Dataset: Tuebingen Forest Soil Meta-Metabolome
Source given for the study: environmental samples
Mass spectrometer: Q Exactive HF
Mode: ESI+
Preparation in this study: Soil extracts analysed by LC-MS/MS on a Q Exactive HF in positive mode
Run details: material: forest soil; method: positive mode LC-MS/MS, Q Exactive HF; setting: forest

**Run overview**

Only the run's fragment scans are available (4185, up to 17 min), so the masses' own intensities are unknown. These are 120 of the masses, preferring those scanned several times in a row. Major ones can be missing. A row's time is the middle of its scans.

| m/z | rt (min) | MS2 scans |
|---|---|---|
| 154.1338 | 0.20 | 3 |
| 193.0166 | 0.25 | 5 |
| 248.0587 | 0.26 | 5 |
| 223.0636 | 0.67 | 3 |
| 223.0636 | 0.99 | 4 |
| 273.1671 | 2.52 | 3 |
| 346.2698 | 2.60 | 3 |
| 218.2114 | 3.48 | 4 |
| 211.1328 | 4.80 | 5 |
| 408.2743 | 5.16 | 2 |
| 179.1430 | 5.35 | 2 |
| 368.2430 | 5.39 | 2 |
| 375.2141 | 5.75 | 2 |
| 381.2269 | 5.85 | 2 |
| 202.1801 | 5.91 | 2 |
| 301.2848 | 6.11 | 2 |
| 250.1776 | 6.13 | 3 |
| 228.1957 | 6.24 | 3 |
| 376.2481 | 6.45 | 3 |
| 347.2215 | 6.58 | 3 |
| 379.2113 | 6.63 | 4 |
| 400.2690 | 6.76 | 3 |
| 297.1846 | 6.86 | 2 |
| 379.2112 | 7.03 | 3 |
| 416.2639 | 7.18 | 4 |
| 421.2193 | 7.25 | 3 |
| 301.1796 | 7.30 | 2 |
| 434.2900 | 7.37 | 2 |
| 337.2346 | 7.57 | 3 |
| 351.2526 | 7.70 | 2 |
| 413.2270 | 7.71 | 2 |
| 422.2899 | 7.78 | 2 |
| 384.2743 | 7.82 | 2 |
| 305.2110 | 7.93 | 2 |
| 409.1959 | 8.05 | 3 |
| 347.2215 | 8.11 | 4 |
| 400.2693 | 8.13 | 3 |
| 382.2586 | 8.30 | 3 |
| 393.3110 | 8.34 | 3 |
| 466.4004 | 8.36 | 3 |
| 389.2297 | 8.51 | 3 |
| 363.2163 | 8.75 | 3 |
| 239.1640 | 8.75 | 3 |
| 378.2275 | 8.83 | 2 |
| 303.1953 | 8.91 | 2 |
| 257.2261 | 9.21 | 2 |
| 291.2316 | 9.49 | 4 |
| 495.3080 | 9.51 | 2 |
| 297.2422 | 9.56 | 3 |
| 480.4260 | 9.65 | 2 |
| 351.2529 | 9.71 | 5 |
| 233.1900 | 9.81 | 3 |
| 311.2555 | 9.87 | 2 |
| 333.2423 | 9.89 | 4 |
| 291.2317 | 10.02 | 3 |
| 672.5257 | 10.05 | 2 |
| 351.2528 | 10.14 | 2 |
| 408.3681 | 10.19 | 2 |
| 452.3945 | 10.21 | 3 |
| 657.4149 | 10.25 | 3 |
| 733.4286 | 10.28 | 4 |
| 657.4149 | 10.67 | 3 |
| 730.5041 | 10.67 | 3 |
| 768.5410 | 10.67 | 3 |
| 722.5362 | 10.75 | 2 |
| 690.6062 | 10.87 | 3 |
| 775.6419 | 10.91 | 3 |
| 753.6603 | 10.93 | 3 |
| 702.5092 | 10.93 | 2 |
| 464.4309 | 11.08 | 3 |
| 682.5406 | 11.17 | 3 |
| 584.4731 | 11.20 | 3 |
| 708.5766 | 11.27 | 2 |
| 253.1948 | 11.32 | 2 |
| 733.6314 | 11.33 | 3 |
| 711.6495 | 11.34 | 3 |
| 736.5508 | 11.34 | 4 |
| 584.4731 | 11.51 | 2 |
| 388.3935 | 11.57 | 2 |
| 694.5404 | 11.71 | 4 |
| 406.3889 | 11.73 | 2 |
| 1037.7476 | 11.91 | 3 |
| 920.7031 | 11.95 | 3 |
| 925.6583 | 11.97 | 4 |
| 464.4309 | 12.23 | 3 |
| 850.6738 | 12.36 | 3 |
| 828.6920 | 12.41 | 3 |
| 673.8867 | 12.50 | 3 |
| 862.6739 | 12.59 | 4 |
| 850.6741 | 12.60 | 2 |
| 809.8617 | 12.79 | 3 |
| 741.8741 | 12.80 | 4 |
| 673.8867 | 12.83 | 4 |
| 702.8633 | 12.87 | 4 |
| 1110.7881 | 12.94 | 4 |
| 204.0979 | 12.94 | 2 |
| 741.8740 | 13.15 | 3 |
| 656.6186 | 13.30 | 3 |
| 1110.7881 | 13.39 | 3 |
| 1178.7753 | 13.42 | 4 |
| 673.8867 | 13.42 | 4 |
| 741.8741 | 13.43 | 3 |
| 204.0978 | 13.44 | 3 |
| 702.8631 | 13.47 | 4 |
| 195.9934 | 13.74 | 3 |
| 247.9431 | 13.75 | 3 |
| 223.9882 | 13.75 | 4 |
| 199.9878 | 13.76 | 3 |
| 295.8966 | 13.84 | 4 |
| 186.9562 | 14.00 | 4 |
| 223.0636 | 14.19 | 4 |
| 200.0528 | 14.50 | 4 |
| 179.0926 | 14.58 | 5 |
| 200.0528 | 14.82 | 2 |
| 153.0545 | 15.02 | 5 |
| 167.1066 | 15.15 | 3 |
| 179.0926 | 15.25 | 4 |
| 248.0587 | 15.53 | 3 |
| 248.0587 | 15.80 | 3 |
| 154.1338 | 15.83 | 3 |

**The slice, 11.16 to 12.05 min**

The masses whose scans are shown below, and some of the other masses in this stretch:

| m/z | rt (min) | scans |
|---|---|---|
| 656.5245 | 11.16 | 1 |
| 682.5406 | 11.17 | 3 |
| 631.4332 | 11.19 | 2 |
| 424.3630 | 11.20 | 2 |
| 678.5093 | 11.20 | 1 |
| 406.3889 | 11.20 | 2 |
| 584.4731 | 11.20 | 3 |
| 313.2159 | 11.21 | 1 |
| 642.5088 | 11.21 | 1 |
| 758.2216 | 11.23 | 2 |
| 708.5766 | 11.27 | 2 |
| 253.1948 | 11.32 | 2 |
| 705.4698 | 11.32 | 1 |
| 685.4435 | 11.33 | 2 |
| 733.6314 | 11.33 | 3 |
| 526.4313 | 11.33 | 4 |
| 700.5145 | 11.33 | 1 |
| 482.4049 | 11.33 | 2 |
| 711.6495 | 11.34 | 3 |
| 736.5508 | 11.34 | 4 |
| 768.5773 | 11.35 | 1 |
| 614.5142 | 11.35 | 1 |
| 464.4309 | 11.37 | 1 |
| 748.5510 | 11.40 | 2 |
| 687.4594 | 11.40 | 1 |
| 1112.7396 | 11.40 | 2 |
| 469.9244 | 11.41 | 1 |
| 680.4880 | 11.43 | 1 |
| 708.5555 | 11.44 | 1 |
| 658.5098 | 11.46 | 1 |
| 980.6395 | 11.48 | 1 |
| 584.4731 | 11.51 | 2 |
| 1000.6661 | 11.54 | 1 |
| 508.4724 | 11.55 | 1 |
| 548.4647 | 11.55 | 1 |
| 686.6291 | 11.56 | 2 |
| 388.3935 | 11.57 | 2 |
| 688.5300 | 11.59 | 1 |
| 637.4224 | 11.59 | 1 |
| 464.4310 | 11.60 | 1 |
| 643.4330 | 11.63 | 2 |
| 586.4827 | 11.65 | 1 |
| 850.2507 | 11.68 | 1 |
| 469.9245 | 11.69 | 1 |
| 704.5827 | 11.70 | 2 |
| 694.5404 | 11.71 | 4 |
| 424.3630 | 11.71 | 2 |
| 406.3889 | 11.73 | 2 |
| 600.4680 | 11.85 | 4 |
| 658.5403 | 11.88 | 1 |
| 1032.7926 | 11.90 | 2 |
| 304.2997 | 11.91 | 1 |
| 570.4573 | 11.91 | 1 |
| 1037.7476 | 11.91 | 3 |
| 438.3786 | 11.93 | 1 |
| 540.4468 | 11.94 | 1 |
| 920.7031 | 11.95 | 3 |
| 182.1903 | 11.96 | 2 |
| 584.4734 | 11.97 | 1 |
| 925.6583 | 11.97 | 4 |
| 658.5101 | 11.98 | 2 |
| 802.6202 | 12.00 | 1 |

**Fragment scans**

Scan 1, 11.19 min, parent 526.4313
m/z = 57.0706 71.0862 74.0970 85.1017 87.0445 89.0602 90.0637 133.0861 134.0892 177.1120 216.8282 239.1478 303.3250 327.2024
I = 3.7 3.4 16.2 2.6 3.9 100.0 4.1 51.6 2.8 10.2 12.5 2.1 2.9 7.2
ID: C27H60NO8+; most likely C27H56O8 as [M+NH4]+. No structure assigned. Likely class: Organooxygen compounds.
Peaks:
- 327.2024 C14H31O8+ loss of C13H29N
Structure candidates for C27H56O8 [M+NH4]+, most likely first:
- CCCCCCCCCCCCCOCCOCCOCCOCCOCCOCCOCCO (19%)
- CCCCCCCCCCCC(C)OCCOCCOCCOCCOCCOCCOCCO (in silico) (10%)
- none of these (71%)

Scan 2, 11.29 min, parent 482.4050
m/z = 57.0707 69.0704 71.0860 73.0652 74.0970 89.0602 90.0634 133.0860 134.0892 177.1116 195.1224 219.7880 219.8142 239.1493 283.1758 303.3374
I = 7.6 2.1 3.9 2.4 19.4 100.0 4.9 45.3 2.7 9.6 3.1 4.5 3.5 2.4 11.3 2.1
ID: C25H56NO7+; most likely C25H52O7 as [M+NH4]+. No structure assigned. Likely class: Organooxygen compounds.
Peaks:
- 57.0707 C4H9+
- 283.1758 C12H27O7+ loss of C13H29N
Structure candidates for C25H52O7 [M+NH4]+, most likely first:
- CCCCCCCCCCCCCOCCOCCOCCOCCOCCOCCO (21%)
- CCCCCCCCCCCC(C)OCCOCCOCCOCCOCCOCCO (in silico) (12%)
- CC(C)CCCCCCCCCCOCCOCCOCCOCCOCCOCCO (3%)
- none of these (64%)

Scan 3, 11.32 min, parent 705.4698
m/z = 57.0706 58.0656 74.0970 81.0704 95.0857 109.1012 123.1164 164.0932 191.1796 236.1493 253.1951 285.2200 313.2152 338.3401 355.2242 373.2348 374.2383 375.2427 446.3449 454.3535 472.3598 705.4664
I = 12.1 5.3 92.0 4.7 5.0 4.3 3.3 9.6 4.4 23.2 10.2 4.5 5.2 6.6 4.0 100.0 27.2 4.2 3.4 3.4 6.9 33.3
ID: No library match. No confident formula. Fragments with one fitting formula: 164.0932 C7H10N5+, 95.0857 C7H11+, 58.0656 C3H8N+.

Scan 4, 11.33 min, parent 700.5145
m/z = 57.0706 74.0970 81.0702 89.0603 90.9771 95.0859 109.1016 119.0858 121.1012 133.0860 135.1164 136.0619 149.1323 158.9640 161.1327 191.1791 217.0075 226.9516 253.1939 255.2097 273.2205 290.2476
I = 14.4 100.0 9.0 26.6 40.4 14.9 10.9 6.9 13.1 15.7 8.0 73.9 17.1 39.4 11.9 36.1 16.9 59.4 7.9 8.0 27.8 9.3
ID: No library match. No confident formula. Fragments with one fitting formula: 161.1327 C12H17+, 149.1323 C11H17+, 136.0619 C5H6N5+, 119.0858 C9H11+, 109.1016 C8H13+, 95.0859 C7H11+, 89.0603 C4H9O2+, 81.0702 C6H9+. Commonly read as 136.0619 (protonated adenine), 89.0603 (polyethylene glycol unit), though other structures fit.

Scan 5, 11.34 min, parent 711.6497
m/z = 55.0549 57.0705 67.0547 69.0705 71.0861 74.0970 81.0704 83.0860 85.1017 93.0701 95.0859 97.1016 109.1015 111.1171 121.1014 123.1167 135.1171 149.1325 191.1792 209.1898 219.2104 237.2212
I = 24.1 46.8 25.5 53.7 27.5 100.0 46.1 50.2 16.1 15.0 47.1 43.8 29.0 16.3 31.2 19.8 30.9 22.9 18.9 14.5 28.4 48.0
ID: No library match. No confident formula. Fragments with one fitting formula: 149.1325 C11H17+, 135.1171 C10H15+, 123.1167 C9H15+, 111.1171 C8H15+, 109.1015 C8H13+, 97.1016 C7H13+, 95.0859 C7H11+, 93.0701 C7H9+, 85.1017 C6H13+, 83.0860 C6H11+, 81.0704 C6H9+, 74.0970 C4H12N+, 67.0547 C5H7+.

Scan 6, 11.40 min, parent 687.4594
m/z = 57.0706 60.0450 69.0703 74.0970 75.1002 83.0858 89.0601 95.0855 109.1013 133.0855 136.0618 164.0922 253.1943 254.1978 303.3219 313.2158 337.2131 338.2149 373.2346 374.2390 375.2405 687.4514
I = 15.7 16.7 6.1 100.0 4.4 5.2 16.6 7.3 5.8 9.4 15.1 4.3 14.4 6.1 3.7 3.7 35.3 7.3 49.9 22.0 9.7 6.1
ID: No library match. No confident formula. Fragments with one fitting formula: 136.0618 C5H6N5+, 109.1013 C8H13+, 95.0855 C7H11+, 89.0601 C4H9O2+, 83.0858 C6H11+, 69.0703 C5H9+. Commonly read as 136.0618 (protonated adenine), 89.0601 (polyethylene glycol unit), though other structures fit.

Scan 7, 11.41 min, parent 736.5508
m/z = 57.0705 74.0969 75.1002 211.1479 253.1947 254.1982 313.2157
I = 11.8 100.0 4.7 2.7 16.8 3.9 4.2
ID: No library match. Formula candidates: C46H74NO6+ 0.66. Assuming C46H74NO6+: assigned product ions: 313.2157 C21H29O2+, 253.1947 C19H25+, 57.0705 C4H9+.

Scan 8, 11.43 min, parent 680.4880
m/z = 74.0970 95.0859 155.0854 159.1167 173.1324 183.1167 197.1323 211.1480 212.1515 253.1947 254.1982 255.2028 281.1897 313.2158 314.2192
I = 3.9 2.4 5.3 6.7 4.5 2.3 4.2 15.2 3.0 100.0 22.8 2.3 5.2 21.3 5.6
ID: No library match. No confident formula. Fragments with one fitting formula: 159.1167 C12H15+, 155.0854 C12H11+.

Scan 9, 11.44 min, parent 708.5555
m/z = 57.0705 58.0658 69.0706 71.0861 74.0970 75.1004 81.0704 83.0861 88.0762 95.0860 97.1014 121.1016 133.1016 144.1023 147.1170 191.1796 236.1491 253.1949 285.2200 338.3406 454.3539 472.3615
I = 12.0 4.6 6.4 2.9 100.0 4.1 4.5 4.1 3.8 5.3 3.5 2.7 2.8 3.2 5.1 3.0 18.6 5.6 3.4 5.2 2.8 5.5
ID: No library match. No confident formula. Fragments with one fitting formula: 147.1170 C11H15+, 95.0860 C7H11+.

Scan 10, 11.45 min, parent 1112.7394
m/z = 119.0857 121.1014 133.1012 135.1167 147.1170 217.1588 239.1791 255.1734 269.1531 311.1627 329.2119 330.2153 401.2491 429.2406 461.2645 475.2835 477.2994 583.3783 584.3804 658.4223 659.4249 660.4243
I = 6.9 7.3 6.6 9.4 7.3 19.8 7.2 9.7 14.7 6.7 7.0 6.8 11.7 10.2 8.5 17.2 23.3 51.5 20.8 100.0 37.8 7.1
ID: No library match. No confident formula. Fragments with one fitting formula: 147.1170 C11H15+, 135.1167 C10H15+, 119.0857 C9H11+.

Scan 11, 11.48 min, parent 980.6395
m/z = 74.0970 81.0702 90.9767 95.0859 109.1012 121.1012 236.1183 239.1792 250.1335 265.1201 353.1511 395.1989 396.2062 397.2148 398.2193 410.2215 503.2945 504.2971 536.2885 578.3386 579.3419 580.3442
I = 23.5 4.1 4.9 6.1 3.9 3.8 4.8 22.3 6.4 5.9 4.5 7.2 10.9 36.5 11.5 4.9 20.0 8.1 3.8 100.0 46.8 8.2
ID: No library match. No confident formula. Fragments with one fitting formula: 95.0859 C7H11+, 74.0970 C4H12N+.

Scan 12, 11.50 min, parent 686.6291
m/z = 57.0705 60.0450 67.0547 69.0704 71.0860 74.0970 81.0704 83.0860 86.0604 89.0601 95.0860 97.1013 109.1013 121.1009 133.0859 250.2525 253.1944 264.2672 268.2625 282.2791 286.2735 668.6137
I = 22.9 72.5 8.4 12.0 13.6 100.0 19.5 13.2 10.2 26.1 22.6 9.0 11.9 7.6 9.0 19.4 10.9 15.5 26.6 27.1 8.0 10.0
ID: A weak lead: Cer 41:0;O5, C41H83NO6, [M+H]+.
Peaks:
- 57.0705 C4H9+
- 60.0450 C2H6NO+
- 67.0547 C5H7+
- 69.0704 C5H9+
- 71.0860 C5H11+
- 74.0970 C4H12N+
- 81.0704 C6H9+
- 83.0860 C6H11+
- 86.0604 C4H8NO+
- 95.0860 C7H11+
- 97.1013 C7H13+
- 109.1013 C8H13+
- 250.2525 C17H32N+
- 253.1944 C19H25+
- 282.2791 C18H36NO+
- 286.2735 C17H36NO2+

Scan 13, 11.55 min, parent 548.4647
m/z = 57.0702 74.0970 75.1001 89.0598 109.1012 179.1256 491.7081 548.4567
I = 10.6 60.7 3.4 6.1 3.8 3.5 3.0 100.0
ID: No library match. No confident formula. Fragments with one fitting formula: 109.1012 C8H13+, 89.0598 C4H9O2+, 57.0702 C4H9+.

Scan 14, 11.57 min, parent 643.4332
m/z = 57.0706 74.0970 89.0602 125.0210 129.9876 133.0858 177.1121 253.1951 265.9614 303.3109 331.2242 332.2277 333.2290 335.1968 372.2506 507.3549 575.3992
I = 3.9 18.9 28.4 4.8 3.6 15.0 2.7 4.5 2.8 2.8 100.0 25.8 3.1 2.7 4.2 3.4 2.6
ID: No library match. No confident formula. Fragments with one fitting formula: 89.0602 C4H9O2+. Commonly read as 89.0602 (polyethylene glycol unit), though other structures fit.

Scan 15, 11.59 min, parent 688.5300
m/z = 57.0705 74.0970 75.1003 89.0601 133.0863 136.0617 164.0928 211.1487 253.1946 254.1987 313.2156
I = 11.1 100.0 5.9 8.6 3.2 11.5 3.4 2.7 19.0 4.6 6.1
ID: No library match. No confident formula. Fragments with one fitting formula: 136.0617 C5H6N5+, 89.0601 C4H9O2+, 74.0970 C4H12N+.

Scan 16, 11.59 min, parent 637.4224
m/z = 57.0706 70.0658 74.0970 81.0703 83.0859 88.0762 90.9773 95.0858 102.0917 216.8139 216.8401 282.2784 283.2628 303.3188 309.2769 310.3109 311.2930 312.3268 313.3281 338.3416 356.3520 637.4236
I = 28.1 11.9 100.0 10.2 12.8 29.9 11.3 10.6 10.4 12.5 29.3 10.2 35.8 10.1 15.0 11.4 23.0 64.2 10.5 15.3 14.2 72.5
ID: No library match. No confident formula. Fragments with one fitting formula: 102.0917 C5H12NO+, 95.0858 C7H11+, 88.0762 C4H10NO+, 83.0859 C6H11+, 81.0703 C6H9+.

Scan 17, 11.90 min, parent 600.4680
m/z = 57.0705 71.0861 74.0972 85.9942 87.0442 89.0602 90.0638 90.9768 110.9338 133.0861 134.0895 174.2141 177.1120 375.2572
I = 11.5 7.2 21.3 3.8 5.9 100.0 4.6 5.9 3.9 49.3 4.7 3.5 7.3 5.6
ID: The ion is C30H66NO10+. Likely class: Organooxygen compounds.
Peaks:
- 57.0705 C4H9+
- 71.0861 C5H11+
- 87.0442 C4H7O2+
- 89.0602 C4H9O2+
- 177.1120 C8H17O4+

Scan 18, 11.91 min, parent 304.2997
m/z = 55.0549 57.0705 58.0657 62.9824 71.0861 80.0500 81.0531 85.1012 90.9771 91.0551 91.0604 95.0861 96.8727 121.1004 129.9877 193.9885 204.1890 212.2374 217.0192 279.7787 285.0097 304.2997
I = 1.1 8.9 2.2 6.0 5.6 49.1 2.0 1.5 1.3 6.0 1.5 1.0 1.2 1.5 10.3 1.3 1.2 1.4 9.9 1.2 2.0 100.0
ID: [M]+ of C21H38N: Cetylpyridinium, CCCCCCCCCCCCCCCC[n+]1ccccc1, or an isomer much like it. Likely class: Pyridines and derivatives.
Peaks:
- 57.0705 C4H9+
- 58.0657 C3H8N+
- 71.0861 C5H11+
- 80.0500 C5H6N+
- 91.0551 C7H7+
- 304.2997 precursor

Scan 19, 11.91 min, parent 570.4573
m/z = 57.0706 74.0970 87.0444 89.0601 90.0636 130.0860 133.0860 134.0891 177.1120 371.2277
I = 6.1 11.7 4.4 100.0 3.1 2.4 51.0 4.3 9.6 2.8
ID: C29H64NO9+; most likely C29H60O9 as [M+NH4]+. No structure assigned. Likely class: Organooxygen compounds.
Peaks:
- 57.0706 C4H9+
- 87.0444 C4H7O2+
- 89.0601 C4H9O2+
- 177.1120 C8H17O4+
Structure candidates for C29H60O9 [M+NH4]+, most likely first:
- CCCCCCCCCCCC(C)OCCOCCOCCOCCOCCOCCOCCOCCO (26%)
- CCCCCCCCCCCCCOCCOCCOCCOCCOCCOCCOCCOCCO (14%)
- CCCCCCCCCCC(CC)OCCOCCOCCOCCOCCOCCOCCOCCO (in silico) (4%)
- CCCCCCC(CCCCCC)OCCOCCOCCOCCOCCOCCOCCOCCO (in silico) (3%)
- none of these (53%)

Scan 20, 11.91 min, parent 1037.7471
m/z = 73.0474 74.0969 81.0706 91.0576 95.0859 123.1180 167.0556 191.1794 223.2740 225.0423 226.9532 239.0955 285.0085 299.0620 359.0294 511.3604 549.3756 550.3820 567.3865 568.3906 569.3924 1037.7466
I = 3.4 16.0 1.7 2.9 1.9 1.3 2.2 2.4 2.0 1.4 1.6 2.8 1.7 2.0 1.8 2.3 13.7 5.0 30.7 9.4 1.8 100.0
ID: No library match. No confident formula. Fragments with one fitting formula: 95.0859 C7H11+, 74.0969 C4H12N+.

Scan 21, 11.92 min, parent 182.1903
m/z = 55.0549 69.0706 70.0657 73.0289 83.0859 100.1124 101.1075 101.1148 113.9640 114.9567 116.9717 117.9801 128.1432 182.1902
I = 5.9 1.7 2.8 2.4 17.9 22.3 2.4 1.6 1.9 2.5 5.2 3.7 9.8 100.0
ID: The ion is C12H24N+. Likely class: Organonitrogen compounds.
Peaks:
- 55.0549 C4H7+ loss of C8H17N
- 69.0706 C5H9+ loss of C7H15N
- 70.0657 C4H8N+ loss of C8H16
- 83.0859 C6H11+ loss of C6H13N
- 100.1124 C6H14N+ loss of C6H10
- 128.1432 C8H18N+ loss of C4H6
- 182.1902 precursor

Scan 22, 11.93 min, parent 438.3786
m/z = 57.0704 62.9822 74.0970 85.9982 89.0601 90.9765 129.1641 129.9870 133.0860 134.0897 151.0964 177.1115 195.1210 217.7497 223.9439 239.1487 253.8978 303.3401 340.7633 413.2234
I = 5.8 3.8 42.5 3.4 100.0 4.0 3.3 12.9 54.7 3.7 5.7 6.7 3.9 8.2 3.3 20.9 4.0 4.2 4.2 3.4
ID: The ion is C23H52NO6+. Likely class: Organooxygen compounds.
Peaks:
- 57.0704 C4H9+
- 151.0964 C6H15O4+
- 239.1487 C10H23O6+ loss of C13H29N

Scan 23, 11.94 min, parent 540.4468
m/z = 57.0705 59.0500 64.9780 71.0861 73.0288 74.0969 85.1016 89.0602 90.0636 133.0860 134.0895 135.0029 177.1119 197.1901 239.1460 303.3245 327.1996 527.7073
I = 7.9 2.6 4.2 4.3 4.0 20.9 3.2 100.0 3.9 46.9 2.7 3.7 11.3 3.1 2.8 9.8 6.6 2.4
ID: The ion is C28H62NO8+. Likely class: Organooxygen compounds.
Peaks:
- 57.0705 C4H9+
- 71.0861 C5H11+

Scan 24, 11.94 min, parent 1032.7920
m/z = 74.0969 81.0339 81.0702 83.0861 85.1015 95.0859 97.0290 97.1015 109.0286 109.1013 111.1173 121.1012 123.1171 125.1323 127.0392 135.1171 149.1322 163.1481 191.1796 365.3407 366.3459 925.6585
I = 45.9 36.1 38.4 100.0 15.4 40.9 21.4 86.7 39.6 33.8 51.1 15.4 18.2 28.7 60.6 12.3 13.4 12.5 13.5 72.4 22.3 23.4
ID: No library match. No confident formula. Fragments with one fitting formula: 163.1481 C12H19+, 149.1322 C11H17+, 135.1171 C10H15+, 127.0392 C6H7O3+, 125.1323 C9H17+, 123.1171 C9H15+, 111.1173 C8H15+, 109.1013 C8H13+, 109.0286 C6H5O2+, 97.1015 C7H13+, 97.0290 C5H5O2+, 95.0859 C7H11+, 85.1015 C6H13+, 83.0861 C6H11+, 81.0702 C6H9+, 81.0339 C5H5O+, 74.0969 C4H12N+.

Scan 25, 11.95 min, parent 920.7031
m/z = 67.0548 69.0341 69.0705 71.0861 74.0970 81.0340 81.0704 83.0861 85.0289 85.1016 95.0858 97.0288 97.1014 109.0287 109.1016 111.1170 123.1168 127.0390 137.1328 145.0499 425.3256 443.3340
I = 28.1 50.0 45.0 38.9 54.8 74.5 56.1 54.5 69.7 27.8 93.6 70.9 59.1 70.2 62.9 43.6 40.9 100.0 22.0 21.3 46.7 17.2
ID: The ion is C50H98NO13+. Likely class: Saccharolipids.
Peaks:
- 67.0548 C5H7+
- 69.0341 C4H5O+
- 69.0705 C5H9+
- 71.0861 C5H11+
- 81.0340 C5H5O+
- 81.0704 C6H9+
- 83.0861 C6H11+
- 85.0289 C4H5O2+
- 85.1016 C6H13+
- 95.0858 C7H11+
- 97.0288 C5H5O2+
- 97.1014 C7H13+
- 109.0287 C6H5O2+
- 109.1016 C8H13+
- 111.1170 C8H15+
- 123.1168 C9H15+
- 127.0390 C6H7O3+
- 137.1328 C10H17+
- 145.0499 C6H9O4+
- 425.3256 C25H45O5+

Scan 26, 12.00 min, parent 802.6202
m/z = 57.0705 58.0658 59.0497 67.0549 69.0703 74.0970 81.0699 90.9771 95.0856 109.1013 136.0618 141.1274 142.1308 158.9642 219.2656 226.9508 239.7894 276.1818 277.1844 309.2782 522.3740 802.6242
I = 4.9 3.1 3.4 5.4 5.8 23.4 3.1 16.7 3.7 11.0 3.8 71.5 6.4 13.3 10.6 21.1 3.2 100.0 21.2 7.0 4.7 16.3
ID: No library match. No confident formula. Fragments with one fitting formula: 141.1274 C9H17O+, 109.1013 C8H13+, 74.0970 C4H12N+, 69.0703 C5H9+.

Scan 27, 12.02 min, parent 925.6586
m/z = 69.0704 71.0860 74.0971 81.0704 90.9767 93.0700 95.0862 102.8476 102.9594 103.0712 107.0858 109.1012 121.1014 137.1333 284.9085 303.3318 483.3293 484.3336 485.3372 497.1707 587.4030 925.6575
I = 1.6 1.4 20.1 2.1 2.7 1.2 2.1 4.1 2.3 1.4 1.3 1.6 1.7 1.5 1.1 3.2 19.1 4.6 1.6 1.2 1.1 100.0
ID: The ion is C50H94NaO13+. Another ion of the same compound would help confirm this.

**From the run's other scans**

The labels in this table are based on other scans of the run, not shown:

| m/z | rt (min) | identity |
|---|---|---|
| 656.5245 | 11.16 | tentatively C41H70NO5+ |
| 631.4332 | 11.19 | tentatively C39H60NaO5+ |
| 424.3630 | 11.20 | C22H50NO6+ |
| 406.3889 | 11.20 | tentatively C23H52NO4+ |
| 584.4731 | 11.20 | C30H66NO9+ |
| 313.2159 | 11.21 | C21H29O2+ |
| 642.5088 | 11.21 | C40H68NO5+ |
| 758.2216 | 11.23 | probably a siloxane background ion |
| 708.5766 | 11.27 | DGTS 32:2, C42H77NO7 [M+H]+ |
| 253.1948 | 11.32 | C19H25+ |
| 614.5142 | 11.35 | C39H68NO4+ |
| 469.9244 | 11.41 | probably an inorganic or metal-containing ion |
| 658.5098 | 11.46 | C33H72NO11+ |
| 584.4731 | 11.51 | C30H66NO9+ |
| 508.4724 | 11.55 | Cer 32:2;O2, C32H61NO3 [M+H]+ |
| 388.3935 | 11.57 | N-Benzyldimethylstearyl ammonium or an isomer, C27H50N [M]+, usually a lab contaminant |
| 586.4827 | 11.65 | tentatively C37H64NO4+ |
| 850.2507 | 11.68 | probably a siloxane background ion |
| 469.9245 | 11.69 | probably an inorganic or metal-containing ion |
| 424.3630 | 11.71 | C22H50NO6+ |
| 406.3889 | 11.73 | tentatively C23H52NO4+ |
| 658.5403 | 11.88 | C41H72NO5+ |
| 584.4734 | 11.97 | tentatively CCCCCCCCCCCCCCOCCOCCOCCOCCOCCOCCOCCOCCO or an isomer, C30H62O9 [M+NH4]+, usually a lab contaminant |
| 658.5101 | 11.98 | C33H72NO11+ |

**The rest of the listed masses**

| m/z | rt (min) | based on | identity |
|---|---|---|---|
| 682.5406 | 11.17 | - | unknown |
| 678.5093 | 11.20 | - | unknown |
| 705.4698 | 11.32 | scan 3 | unknown |
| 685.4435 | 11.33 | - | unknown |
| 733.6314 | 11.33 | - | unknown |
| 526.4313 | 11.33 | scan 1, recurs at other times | probably C27H56O8 [M+NH4]+ (perhaps background, or a peak's tail) |
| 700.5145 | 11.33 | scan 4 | unknown |
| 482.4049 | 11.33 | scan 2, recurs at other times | probably C25H52O7 [M+NH4]+ (perhaps background, or a peak's tail) |
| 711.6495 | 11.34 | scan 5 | unknown |
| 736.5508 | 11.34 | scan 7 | unknown |
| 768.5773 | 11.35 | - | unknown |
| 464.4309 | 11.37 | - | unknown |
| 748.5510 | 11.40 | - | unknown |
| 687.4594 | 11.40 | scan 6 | unknown |
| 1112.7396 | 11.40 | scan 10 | unknown |
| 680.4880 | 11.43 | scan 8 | unknown |
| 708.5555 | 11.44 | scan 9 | unknown |
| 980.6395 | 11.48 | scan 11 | unknown |
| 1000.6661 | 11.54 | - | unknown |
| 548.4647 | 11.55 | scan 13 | unknown |
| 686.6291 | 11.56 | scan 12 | tentatively Cer 41:0;O5, C41H83NO6 [M+H]+ |
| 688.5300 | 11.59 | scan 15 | unknown |
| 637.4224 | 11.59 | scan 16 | unknown |
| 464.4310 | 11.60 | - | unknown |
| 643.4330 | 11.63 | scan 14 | unknown |
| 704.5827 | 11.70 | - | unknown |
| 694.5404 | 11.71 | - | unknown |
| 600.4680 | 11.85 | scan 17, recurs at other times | C30H66NO10+ (perhaps background, or a peak's tail) |
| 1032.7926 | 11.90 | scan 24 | unknown |
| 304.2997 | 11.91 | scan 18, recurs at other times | Cetylpyridinium or an isomer, C21H38N [M]+, usually a lab contaminant (perhaps background, or a peak's tail) |
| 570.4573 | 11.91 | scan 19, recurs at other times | probably C29H60O9 [M+NH4]+ (perhaps background, or a peak's tail) |
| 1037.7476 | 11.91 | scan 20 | unknown |
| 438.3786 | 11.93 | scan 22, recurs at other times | C23H52NO6+ (perhaps background, or a peak's tail) |
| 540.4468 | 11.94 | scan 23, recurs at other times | C28H62NO8+ (perhaps background, or a peak's tail) |
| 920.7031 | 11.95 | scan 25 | C50H98NO13+ |
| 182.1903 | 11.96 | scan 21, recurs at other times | C12H24N+ (perhaps background, or a peak's tail) |
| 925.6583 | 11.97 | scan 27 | probably C50H94NaO13+ |
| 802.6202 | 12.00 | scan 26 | unknown |